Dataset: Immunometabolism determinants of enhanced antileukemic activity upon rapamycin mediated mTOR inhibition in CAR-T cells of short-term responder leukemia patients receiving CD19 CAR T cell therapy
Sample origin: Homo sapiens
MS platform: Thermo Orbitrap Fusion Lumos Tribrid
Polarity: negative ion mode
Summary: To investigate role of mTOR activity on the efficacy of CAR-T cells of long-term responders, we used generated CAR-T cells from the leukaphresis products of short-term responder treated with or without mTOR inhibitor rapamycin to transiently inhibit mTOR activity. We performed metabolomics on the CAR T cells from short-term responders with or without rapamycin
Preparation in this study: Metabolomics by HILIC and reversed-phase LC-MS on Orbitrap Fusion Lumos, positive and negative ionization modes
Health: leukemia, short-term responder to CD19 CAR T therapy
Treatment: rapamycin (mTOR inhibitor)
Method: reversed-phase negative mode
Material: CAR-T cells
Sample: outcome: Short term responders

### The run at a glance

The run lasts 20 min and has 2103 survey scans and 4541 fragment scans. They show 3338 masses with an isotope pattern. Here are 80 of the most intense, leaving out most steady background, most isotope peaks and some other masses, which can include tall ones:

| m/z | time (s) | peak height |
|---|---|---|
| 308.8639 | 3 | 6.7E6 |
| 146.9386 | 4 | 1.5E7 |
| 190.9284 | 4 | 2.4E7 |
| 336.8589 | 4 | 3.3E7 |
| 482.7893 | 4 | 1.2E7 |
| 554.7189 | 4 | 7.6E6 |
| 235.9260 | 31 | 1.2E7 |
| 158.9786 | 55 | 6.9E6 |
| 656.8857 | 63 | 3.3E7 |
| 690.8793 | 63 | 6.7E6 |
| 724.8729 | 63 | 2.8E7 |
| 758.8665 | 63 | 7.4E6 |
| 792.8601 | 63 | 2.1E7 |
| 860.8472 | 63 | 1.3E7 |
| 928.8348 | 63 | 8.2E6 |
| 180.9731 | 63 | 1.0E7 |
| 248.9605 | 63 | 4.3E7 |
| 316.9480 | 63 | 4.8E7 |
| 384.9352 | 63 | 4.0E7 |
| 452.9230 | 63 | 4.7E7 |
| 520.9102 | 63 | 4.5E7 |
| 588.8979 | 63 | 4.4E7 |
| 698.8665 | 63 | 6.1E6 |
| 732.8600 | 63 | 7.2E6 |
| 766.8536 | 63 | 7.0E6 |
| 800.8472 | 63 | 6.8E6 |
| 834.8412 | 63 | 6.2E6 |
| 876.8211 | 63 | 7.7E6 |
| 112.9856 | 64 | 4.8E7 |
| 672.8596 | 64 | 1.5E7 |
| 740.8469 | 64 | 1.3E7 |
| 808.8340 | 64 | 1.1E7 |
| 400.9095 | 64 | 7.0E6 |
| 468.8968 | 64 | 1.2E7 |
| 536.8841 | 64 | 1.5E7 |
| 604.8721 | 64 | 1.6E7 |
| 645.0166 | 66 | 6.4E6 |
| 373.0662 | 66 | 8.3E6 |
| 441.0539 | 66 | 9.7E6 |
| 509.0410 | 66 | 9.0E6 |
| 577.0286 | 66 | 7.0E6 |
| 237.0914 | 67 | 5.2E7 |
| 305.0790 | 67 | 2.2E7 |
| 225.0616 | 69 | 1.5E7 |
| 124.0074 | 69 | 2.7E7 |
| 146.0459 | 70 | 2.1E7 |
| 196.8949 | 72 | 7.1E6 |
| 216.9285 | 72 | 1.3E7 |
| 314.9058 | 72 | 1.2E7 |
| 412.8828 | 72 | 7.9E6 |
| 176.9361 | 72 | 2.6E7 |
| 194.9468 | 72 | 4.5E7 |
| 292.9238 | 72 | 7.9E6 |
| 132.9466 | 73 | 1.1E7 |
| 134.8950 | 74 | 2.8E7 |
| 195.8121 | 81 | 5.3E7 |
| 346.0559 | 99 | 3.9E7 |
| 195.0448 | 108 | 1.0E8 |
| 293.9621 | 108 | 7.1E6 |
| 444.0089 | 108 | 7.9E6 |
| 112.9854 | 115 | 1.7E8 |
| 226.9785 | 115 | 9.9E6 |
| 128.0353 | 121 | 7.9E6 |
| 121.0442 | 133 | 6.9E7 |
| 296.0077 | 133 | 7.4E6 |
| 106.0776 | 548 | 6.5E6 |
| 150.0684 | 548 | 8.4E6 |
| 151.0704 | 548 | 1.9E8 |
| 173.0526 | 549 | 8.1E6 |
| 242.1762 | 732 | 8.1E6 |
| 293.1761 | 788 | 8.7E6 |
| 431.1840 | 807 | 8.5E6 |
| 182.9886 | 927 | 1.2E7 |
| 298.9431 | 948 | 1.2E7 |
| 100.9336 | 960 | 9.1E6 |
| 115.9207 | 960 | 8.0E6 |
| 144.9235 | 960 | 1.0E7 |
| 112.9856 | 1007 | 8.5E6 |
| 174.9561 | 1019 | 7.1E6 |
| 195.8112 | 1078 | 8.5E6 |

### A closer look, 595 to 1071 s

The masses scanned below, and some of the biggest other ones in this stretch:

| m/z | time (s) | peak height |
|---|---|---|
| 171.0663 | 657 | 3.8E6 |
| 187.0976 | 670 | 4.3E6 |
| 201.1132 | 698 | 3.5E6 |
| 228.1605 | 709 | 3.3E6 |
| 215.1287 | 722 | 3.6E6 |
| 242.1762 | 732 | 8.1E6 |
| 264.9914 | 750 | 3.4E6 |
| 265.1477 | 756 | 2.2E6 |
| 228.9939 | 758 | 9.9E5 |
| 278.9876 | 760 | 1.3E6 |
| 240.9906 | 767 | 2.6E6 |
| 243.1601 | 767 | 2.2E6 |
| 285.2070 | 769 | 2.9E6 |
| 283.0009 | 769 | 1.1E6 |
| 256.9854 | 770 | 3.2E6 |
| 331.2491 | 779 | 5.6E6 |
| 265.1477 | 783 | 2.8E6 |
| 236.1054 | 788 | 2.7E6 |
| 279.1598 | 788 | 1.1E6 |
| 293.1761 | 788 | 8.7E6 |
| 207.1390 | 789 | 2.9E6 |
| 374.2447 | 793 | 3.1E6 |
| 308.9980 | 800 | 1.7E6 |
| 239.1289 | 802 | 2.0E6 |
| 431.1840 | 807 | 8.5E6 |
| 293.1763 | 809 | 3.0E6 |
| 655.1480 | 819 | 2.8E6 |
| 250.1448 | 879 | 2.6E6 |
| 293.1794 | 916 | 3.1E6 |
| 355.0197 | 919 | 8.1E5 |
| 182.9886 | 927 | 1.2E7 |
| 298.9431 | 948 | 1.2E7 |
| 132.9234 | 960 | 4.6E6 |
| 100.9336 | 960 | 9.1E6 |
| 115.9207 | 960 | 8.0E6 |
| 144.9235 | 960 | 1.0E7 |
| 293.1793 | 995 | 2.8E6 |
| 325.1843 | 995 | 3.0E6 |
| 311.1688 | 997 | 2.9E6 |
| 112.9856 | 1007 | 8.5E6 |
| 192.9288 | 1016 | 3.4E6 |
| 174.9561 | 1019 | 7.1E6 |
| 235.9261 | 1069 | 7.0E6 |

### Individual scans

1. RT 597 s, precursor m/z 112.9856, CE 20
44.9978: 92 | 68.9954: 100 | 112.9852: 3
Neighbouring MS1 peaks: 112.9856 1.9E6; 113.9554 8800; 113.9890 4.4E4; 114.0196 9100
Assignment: Composition C2F3O2-; not identified further. Confidence 0.98. Likely class: Carboxylic acids and derivatives. Possibly formed in the source.
Peaks:
  112.9852 precursor
  68.9954 CF3-

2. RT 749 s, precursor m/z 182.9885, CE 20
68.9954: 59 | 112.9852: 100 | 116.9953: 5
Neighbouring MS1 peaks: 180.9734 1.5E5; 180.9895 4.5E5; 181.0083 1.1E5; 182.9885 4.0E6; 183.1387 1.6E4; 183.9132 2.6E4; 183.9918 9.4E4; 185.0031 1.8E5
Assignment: Composition C3HF6O2-; not identified further. Confidence 0.92.
Peaks:
  112.9852 C2F3O2-
  68.9954 CF3-

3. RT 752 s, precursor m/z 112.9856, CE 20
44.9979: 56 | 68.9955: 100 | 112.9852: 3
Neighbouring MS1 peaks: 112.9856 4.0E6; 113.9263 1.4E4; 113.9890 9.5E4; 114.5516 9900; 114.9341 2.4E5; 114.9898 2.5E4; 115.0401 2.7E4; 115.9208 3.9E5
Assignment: Composition C2F3O2-; not identified further. Possibly formed in the source. Confidence 0.98.
Peaks:
  112.9852 precursor
  68.9955 CF3-

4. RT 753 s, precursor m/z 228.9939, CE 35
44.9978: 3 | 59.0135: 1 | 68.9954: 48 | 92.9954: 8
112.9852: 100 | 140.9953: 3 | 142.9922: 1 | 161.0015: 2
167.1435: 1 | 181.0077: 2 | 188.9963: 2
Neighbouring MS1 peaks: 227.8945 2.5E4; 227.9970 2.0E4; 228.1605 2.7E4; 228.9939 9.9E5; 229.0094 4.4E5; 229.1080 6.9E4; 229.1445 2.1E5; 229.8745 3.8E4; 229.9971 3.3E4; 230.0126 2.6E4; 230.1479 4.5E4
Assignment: Composition C4H3F6O4-; not identified further. Confidence 0.99. Likely class: Organooxygen compounds.
Peaks:
  112.9852 C2F3O2-
  92.9954 C3F3-
  68.9954 CF3-

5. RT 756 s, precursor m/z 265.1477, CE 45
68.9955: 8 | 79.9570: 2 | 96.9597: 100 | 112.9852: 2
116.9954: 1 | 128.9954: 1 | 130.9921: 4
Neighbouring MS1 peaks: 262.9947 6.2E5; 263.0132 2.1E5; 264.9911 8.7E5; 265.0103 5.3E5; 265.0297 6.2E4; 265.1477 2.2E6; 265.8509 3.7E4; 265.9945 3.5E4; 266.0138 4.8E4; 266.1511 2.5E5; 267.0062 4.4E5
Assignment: [M-H]- of C12H26O4S: Dodecyl sulfate, CCCCCCCCCCCCOS(=O)(=O)O, or an isomer much like it. Confidence 0.91. Likely class: Organic sulfuric acids and derivatives.
Peaks:
  96.9597 HO4S-

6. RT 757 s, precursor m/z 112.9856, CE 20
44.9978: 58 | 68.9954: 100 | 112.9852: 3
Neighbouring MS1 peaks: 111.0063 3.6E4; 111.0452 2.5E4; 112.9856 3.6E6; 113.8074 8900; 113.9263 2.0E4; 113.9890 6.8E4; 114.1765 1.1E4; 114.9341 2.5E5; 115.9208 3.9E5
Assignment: Composition C2F3O2-; not identified further. Possibly formed in the source. Confidence 0.98.
Peaks:
  112.9852 precursor
  68.9954 CF3-

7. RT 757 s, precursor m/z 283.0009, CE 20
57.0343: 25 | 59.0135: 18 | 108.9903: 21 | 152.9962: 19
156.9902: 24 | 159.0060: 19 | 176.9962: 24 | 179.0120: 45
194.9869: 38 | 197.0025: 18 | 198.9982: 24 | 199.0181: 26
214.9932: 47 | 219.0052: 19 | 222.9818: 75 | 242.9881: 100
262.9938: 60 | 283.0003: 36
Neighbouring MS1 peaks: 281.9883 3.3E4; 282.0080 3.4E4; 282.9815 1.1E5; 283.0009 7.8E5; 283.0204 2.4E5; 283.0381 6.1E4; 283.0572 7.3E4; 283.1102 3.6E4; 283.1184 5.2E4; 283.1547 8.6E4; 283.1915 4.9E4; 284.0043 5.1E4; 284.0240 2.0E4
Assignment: Mass differences fit HF to 262.9938.

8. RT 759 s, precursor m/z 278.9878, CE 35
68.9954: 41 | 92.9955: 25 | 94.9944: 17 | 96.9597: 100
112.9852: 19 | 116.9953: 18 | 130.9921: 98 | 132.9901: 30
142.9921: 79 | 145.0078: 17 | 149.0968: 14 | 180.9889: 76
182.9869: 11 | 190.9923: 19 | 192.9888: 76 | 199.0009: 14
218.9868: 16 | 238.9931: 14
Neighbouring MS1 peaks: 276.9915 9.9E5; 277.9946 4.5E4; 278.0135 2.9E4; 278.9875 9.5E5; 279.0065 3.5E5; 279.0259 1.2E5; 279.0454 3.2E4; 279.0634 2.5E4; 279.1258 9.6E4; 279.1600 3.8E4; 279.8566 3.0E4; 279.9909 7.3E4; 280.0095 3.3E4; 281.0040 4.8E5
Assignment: No annotation.

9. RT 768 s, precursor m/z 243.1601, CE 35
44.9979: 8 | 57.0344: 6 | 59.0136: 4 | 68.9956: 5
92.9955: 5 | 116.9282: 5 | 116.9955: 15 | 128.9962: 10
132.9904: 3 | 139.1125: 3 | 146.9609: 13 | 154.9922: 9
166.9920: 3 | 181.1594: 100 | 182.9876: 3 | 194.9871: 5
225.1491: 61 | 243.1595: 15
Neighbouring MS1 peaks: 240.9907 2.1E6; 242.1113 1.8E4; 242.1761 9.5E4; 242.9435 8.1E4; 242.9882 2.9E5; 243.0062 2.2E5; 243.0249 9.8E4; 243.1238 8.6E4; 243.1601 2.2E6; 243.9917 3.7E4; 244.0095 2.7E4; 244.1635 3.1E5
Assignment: Likely formula C13H24O4 ([M-H]-, ion C13H23O4-). Confidence 0.98.
Ranked candidates for C13H24O4 [M-H]-:
  Brassylic acid, O=C(O)CCCCCCCCCCCC(=O)O (0.14)
  something else (0.86)
Peaks:
  243.1595 precursor
  225.1491 C13H21O3-
  181.1594 C12H21O-
  57.0344 C3H5O-
  44.9979 CHO2-

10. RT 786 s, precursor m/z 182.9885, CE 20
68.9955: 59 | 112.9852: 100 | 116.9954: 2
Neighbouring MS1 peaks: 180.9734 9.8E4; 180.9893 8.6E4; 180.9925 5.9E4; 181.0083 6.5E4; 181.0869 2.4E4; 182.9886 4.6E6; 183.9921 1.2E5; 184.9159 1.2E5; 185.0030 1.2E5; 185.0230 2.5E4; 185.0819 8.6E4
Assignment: Composition C3HF6O2-; not identified further. Confidence 0.92.
Peaks:
  112.9852 C2F3O2-
  68.9955 CF3-

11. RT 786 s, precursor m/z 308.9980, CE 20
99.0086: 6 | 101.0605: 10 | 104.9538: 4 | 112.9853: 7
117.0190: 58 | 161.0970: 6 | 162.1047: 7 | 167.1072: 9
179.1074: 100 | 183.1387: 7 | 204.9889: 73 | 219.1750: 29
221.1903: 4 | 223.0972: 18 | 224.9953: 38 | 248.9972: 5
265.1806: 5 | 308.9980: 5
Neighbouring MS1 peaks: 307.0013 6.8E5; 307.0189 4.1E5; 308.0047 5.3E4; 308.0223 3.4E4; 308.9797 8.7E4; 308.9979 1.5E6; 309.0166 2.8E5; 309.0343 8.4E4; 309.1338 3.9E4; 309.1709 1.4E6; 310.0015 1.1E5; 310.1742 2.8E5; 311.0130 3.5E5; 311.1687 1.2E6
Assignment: Unknown. The spectrum may be mixed.

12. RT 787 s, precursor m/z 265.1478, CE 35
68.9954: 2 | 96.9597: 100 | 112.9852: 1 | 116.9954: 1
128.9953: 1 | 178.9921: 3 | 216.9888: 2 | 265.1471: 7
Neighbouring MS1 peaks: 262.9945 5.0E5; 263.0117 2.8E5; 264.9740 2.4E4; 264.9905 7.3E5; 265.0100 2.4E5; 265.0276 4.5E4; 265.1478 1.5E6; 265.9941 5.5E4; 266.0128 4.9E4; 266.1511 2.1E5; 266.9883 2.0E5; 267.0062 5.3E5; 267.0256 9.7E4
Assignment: Likely Dodecyl sulfate, CCCCCCCCCCCCOS(=O)(=O)O or a close isomer (C12H26O4S, [M-H]-). Confidence 0.79.
Peaks:
  265.1471 precursor
  96.9597 HO4S-

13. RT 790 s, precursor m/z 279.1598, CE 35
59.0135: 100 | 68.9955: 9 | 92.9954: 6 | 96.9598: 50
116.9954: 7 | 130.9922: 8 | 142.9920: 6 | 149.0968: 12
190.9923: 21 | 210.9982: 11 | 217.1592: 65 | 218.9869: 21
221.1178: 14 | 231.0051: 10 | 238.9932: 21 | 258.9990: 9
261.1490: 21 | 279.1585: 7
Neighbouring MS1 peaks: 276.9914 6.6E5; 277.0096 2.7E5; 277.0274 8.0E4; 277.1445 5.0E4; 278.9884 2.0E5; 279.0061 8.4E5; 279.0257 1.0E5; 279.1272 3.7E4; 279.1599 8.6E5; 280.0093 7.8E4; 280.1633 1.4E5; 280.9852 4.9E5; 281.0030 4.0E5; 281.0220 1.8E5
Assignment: No confident match or formula. The spectrum may be mixed.

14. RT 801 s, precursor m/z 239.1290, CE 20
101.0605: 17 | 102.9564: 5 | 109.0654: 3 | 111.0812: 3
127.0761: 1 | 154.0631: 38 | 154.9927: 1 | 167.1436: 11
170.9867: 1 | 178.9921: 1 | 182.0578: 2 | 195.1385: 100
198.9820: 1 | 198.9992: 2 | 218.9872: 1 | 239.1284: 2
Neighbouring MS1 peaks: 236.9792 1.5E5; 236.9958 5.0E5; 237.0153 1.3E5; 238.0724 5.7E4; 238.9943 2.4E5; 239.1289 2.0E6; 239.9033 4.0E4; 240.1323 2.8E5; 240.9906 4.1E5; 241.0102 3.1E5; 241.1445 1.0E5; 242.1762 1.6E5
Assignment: Likely formula C13H20O4 ([M-H]-, ion C13H19O4-). Confidence 0.98.
Ranked candidates for C13H20O4 [M-H]-:
  CC(C)CC(=O)C1=C(O)C(CC(C)C)OC1=O (0.07)
  CC(C)(C)C(=O)C1(O)OC(=O)C=C1C(C)(C)C (in silico) (0.07)
  something else (0.86)
Peaks:
  239.1284 precursor
  195.1385 C12H19O2-
  167.1436 C11H19O-
  154.0631 C8H10O3-•
  101.0605 C5H9O2-

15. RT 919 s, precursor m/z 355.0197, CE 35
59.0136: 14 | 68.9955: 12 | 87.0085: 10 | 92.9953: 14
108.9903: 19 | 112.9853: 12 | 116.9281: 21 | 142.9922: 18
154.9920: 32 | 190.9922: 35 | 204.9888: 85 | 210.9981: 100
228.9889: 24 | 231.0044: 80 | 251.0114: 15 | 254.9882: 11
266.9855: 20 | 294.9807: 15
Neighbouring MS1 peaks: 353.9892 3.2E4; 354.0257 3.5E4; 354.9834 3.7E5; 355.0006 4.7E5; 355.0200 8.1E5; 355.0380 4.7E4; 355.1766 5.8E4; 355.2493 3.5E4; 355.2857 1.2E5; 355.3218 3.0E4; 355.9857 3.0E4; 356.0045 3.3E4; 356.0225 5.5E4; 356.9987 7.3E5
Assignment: Unassigned. The spectrum may be mixed.

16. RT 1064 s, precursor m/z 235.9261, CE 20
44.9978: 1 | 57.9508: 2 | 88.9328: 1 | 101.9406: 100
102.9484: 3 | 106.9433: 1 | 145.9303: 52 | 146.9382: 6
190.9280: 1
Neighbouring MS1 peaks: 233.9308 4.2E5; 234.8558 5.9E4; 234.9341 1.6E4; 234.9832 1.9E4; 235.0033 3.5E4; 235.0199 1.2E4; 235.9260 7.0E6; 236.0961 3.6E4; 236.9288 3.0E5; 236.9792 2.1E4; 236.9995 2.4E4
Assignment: Likely inorganic or metal-containing ion. Confidence 0.80.

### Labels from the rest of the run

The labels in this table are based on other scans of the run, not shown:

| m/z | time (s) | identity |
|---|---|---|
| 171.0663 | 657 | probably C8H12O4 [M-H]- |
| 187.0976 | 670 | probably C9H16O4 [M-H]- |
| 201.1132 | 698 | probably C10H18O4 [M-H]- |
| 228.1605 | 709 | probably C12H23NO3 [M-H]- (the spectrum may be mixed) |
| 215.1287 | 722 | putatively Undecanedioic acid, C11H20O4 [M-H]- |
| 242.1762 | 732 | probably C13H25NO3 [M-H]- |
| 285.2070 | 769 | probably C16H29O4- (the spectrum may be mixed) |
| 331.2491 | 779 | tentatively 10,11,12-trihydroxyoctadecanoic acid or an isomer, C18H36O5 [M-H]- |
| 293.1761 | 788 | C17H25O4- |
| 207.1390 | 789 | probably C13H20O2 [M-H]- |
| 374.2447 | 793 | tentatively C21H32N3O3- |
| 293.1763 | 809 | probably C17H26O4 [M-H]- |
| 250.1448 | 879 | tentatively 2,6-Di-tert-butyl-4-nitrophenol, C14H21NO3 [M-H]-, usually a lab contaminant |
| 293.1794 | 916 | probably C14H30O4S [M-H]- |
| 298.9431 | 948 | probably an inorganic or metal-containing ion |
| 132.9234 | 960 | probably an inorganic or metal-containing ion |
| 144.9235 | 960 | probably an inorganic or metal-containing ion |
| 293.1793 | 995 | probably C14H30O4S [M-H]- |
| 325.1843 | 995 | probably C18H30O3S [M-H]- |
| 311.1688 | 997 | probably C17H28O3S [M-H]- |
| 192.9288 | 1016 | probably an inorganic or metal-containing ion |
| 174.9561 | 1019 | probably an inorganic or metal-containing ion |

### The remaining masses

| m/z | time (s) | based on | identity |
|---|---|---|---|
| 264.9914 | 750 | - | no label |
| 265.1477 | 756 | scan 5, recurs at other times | Dodecyl sulfate or an isomer, C12H26O4S [M-H]-, usually a lab contaminant (perhaps background, or a peak's tail) |
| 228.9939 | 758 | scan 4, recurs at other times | C4H3F6O4- (perhaps background, or a peak's tail) |
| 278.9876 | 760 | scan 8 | no label |
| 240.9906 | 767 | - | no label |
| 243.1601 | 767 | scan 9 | probably C13H24O4 [M-H]- |
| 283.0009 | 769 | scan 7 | no label |
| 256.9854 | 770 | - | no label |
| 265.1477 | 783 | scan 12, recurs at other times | likely Dodecyl sulfate or an isomer, C12H26O4S [M-H]-, usually a lab contaminant (perhaps background, or a peak's tail) |
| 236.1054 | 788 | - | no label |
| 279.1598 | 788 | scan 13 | no label |
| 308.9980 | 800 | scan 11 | no label |
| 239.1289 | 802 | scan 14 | probably C13H20O4 [M-H]- |
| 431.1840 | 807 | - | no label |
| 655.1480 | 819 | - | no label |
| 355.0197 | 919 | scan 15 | no label |
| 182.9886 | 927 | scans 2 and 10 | C3HF6O2- |
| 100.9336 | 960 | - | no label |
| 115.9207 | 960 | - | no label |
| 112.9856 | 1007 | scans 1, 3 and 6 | C2F3O2- |
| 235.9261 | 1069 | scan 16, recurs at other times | probably an inorganic or metal-containing ion (perhaps background, or a peak's tail) |